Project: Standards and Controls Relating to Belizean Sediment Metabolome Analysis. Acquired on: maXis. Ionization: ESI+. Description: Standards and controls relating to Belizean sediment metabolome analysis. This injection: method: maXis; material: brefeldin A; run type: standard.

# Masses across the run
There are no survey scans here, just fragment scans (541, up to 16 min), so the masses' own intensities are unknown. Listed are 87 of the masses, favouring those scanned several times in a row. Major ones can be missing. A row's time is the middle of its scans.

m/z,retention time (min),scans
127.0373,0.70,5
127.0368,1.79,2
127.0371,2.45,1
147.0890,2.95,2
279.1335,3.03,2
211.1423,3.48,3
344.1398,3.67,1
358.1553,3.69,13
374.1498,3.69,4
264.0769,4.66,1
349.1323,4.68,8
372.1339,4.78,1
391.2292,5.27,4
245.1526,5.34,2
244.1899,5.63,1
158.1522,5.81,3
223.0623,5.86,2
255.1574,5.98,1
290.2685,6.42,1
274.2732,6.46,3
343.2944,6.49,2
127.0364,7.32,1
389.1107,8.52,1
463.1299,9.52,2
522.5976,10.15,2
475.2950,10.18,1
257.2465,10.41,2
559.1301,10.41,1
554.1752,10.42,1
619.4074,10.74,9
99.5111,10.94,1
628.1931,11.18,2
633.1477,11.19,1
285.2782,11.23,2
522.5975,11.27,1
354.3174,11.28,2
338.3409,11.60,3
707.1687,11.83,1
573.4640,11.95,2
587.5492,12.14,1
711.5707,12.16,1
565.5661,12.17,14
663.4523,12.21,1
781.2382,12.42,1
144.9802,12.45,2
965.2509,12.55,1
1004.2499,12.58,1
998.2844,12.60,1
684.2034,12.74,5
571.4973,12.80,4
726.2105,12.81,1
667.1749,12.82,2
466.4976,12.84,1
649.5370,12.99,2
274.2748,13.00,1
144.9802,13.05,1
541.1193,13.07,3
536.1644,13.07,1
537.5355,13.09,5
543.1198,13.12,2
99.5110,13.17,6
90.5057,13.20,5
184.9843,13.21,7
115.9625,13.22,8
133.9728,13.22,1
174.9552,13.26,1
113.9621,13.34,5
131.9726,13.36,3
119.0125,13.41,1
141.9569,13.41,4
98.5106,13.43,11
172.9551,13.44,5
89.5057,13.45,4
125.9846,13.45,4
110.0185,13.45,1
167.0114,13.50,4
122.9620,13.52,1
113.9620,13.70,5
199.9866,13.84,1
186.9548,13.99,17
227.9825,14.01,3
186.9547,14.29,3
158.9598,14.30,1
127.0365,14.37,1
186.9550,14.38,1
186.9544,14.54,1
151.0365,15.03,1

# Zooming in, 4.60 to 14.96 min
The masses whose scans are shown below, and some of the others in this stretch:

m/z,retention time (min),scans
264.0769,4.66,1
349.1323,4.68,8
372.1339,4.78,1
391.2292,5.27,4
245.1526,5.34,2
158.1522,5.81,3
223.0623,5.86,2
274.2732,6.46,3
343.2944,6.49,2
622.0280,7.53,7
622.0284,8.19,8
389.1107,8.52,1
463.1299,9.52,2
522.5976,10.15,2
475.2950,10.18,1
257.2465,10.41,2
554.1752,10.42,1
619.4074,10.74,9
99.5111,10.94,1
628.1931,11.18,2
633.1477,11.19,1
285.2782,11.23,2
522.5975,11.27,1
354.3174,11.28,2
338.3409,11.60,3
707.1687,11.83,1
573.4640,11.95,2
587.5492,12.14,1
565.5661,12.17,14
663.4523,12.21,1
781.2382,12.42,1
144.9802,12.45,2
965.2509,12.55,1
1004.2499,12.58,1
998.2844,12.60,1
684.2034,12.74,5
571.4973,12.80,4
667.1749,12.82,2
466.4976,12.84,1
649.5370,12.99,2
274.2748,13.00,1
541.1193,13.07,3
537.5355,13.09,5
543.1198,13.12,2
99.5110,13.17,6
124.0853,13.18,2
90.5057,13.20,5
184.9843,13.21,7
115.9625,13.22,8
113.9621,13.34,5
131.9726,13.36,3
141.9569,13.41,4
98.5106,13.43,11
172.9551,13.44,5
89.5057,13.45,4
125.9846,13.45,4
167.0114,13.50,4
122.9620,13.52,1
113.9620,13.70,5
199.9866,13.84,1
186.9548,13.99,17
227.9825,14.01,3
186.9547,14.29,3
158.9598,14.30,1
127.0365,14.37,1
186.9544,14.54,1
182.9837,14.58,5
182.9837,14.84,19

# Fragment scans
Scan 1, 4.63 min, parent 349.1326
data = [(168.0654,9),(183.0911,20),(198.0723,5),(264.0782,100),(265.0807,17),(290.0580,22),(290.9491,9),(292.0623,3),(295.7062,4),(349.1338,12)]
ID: [M+H]+ of C16H20N4O3S, probably Torasemide, Cc1cccc(Nc2ccncc2S(=O)(=O)NC(=O)NC(C)C)c1. Confidence 0.88. Likely class: Pyridines and derivatives. A better scan would help confirm this.
Fragment ions:
  183.0911 C12H11N2+
  264.0782 C12H14N3O2S+ (C4H7NO lost)
  290.0580 C13H12N3O3S+ (C3H9N lost)
  349.1338 C16H21N4O3S+ (precursor)
Chance of each structure for C16H20N4O3S [M+H]+:
  Torasemide, Cc1cccc(Nc2ccncc2S(=O)(=O)NC(=O)NC(C)C)c1 88%
  none of these 12%

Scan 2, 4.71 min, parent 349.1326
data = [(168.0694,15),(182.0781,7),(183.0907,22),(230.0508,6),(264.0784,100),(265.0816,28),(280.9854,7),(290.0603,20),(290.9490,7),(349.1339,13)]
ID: [M+H]+ of C16H20N4O3S, probably Torasemide, Cc1cccc(Nc2ccncc2S(=O)(=O)NC(=O)NC(C)C)c1. A better scan would help confirm this. Confidence 0.88.
Fragment ions:
  183.0907 C12H11N2+
  264.0784 C12H14N3O2S+ (C4H7NO lost)
  349.1339 C16H21N4O3S+ (precursor)
Chance of each structure for C16H20N4O3S [M+H]+:
  Torasemide, Cc1cccc(Nc2ccncc2S(=O)(=O)NC(=O)NC(C)C)c1 88%
  none of these 12%

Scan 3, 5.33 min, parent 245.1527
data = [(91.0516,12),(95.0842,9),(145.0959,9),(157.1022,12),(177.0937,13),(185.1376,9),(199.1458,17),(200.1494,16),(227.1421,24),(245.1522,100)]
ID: Ion formula C16H21O2+; adduct and structure open.

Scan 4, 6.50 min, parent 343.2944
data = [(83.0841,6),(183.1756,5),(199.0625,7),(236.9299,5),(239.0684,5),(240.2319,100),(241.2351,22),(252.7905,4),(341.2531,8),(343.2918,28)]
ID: Ion formula C19H39N2O3+; adduct and structure open. A better scan would help confirm this.

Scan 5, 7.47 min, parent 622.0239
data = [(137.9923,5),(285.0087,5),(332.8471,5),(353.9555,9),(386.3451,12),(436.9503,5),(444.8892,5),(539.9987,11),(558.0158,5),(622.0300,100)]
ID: Reads as inorganic or metal-containing ion. Confidence 0.65.

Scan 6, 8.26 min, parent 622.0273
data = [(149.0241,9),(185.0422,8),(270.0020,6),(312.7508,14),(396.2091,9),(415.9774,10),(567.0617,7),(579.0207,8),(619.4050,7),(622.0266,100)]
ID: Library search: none. No confident formula. Neutral losses: HNCO to 579.0207.

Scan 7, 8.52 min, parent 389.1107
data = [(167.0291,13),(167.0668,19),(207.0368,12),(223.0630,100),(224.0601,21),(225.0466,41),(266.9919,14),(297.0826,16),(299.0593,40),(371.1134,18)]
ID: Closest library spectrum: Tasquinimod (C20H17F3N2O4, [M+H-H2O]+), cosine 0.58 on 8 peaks; too weak to name it. No confident formula.

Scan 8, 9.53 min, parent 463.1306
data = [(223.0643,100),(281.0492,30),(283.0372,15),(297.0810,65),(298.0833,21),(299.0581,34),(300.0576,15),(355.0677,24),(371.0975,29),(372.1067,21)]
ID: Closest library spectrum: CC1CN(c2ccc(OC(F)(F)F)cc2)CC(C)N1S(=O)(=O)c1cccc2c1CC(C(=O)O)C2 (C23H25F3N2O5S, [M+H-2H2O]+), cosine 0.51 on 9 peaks; too weak to name it. No confident formula.

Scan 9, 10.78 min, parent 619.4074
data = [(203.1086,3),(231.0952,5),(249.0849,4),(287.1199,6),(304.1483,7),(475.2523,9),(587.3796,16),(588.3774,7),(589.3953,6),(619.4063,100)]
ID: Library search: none. No confident formula. Neutral losses: CH2O to 589.3953, CH4O to 587.3796.

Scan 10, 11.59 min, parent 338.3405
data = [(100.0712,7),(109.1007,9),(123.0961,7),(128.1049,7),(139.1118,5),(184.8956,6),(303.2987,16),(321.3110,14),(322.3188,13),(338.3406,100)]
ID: Tentative composition C22H44NO+.

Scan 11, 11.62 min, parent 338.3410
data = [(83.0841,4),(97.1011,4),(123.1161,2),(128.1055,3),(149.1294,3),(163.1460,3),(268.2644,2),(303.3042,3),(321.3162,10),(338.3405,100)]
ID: Ion formula C22H44NO+; adduct and structure open.

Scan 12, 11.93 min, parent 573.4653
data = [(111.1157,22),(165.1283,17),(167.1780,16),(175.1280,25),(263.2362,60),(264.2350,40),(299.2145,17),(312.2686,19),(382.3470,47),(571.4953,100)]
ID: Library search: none. No confident formula.

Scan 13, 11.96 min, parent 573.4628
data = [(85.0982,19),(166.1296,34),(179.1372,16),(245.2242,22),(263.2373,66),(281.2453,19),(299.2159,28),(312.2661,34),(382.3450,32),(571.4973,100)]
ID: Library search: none. No confident formula.

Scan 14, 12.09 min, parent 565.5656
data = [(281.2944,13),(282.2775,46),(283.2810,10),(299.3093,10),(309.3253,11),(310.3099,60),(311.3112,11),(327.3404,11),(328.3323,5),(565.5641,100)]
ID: Ion formula C36H73N2O2+; adduct and structure open. A better scan would help confirm this.

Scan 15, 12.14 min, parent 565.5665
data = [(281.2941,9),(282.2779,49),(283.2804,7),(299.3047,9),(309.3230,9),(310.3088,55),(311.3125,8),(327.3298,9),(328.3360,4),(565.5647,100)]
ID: Likely N-[2-(hexadecanoylamino)ethyl]octadecanamide, CCCCCCCCCCCCCCCCCC(=O)NCCNC(=O)CCCCCCCCCCCCCCC or a close isomer (C36H72N2O2, [M+H]+). Confidence 0.73. Likely class: Fatty Acyls.
Fragment ions:
  281.2941 C18H37N2+
  282.2779 C18H36NO+
  299.3047 C18H39N2O+
  309.3230 C20H41N2+
  310.3088 C20H40NO+
  565.5647 C36H73N2O2+ (precursor)

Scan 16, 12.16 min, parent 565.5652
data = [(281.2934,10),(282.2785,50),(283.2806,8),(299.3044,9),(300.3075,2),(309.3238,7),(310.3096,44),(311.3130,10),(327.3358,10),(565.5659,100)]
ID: Ion formula C36H73N2O2+; adduct and structure open. Confidence 1.00. Likely class: Fatty Acyls.
Fragment ions:
  281.2934 C18H37N2+
  299.3044 C18H39N2O+
  309.3238 C20H41N2+
  310.3096 C20H40NO+
  327.3358 C20H43N2O+
  565.5659 C36H73N2O2+ (precursor)

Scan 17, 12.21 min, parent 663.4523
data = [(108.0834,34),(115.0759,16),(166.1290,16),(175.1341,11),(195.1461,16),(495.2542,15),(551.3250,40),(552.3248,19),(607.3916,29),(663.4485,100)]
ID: Tentative composition C42H64O4P+. This spectrum alone may not be enough to confirm it.

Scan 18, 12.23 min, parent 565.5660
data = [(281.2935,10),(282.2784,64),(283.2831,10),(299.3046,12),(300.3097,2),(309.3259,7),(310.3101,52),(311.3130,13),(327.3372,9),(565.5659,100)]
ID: Ion formula C36H73N2O2+; adduct and structure open. A better scan would help confirm this.

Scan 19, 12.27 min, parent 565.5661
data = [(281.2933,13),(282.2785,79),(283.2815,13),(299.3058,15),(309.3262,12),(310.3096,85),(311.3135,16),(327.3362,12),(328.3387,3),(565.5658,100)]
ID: Likely N-[2-(hexadecanoylamino)ethyl]octadecanamide, CCCCCCCCCCCCCCCCCC(=O)NCCNC(=O)CCCCCCCCCCCCCCC or a close isomer (C36H72N2O2, [M+H]+).

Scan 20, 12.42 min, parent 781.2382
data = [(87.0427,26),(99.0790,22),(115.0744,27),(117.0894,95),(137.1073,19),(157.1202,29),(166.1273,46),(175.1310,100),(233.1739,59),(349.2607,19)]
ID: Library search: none. No confident formula.

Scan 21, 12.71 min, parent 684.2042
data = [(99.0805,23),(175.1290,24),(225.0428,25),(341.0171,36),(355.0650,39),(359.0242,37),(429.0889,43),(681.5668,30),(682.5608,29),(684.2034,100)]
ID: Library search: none. No confident formula.

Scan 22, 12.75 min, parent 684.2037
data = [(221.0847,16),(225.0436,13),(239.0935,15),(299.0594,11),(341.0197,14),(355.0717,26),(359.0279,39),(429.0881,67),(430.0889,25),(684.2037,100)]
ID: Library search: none. No confident formula.

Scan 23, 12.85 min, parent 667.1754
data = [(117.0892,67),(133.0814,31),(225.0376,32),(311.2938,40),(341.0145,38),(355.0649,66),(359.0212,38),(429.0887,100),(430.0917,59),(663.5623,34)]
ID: Reads as siloxane background ion. A better scan would help confirm this. Confidence 0.93.

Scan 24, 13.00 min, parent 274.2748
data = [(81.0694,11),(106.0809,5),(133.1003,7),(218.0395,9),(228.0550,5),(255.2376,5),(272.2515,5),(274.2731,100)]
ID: Tentative composition C16H36NO2+. A better scan would help confirm this.

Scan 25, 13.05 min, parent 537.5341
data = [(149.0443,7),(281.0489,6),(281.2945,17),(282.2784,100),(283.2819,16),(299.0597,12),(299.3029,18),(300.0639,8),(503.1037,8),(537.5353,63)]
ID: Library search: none. Candidate ion formulas, none certain: C34H69N2O2+ 0.13.

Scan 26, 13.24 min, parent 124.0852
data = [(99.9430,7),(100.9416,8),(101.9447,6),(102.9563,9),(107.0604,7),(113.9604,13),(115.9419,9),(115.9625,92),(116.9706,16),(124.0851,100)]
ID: Reads as inorganic or metal-containing ion. Confidence 0.80.

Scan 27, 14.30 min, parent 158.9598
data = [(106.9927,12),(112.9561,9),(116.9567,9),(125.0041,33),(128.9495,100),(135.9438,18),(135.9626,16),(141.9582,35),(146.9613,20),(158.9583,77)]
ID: Reads as inorganic or metal-containing ion. Confidence 0.65.

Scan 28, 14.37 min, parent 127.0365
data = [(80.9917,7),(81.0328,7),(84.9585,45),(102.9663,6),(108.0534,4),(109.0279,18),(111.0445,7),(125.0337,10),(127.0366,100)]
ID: Tentative composition C6H7O3+.

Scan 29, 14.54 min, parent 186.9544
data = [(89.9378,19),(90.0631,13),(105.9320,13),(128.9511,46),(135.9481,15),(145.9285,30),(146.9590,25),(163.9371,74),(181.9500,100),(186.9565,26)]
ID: Reads as inorganic or metal-containing ion. Confidence 0.80.

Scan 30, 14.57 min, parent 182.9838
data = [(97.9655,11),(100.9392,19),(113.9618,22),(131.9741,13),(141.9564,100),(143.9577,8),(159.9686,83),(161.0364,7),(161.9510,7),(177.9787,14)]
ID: Reads as inorganic or metal-containing ion. Confidence 0.80.

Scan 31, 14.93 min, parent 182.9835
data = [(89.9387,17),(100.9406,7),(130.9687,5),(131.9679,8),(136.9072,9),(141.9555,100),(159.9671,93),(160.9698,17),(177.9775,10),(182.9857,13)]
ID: Reads as inorganic or metal-containing ion. Confidence 0.80.

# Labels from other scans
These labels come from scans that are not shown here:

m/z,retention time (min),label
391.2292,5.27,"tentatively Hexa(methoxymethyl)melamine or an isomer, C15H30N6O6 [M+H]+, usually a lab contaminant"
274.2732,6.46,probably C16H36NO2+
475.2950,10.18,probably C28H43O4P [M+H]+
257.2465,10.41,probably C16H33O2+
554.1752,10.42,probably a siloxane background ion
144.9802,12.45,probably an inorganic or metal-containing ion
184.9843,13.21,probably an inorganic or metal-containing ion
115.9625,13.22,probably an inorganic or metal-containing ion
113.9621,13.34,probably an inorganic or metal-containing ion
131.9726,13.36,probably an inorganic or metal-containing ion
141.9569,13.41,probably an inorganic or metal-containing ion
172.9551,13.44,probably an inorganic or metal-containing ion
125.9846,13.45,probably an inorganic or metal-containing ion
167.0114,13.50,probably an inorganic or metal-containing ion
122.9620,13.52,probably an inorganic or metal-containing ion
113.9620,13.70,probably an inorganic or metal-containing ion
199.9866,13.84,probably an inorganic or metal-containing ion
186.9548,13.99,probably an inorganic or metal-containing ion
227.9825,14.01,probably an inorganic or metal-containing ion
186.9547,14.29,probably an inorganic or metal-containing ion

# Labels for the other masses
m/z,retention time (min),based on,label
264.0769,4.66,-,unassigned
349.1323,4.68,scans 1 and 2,"likely Torasemide, C16H20N4O3S [M+H]+"
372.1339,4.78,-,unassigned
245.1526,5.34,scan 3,probably C16H21O2+
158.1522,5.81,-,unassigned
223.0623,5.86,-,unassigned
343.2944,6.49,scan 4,probably C19H39N2O3+
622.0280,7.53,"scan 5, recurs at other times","probably an inorganic or metal-containing ion (perhaps background, or a peak's tail)"
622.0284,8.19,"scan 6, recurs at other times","unassigned (perhaps background, or a peak's tail)"
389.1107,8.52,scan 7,unassigned
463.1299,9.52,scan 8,unassigned
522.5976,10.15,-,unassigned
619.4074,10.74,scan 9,unassigned
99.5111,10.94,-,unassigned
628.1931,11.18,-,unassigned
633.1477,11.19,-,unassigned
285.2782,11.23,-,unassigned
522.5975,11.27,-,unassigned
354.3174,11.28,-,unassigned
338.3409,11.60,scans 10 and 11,tentatively C22H44NO+
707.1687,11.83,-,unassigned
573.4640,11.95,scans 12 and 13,unassigned
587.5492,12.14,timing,"probably [M+Na]+ of the molecule that gives 565.5661 (likely N-[2-(hexadecanoylamino)ethyl]octadecanamide or an isomer), usually a lab contaminant"
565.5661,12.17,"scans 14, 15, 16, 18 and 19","likely N-[2-(hexadecanoylamino)ethyl]octadecanamide or an isomer, C36H72N2O2 [M+H]+, usually a lab contaminant"
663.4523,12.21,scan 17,tentatively C42H64O4P+
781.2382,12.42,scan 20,unassigned
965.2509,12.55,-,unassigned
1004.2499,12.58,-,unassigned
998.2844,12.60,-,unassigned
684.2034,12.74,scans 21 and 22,unassigned
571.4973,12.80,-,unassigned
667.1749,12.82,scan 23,probably a siloxane background ion
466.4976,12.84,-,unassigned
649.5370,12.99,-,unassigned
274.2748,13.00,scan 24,tentatively C16H36NO2+
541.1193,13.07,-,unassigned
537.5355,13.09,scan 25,unassigned
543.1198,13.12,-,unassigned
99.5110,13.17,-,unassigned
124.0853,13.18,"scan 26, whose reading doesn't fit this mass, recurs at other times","unassigned (perhaps background, or a peak's tail)"
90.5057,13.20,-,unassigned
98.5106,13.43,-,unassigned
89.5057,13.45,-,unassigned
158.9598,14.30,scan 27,probably an inorganic or metal-containing ion
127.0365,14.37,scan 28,tentatively C6H7O3+
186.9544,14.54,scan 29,probably an inorganic or metal-containing ion
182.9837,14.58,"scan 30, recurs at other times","probably an inorganic or metal-containing ion (perhaps background, or a peak's tail)"
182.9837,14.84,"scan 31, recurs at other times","probably an inorganic or metal-containing ion (perhaps background, or a peak's tail)"

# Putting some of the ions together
- At 12.17 min, 2 masses probably come from one molecule, likely N-[2-(hexadecanoylamino)ethyl]octadecanamide or an isomer (C36H72N2O2), usually a lab contaminant: 565.5661 [M+H]+ and 587.5492 [M+Na]+.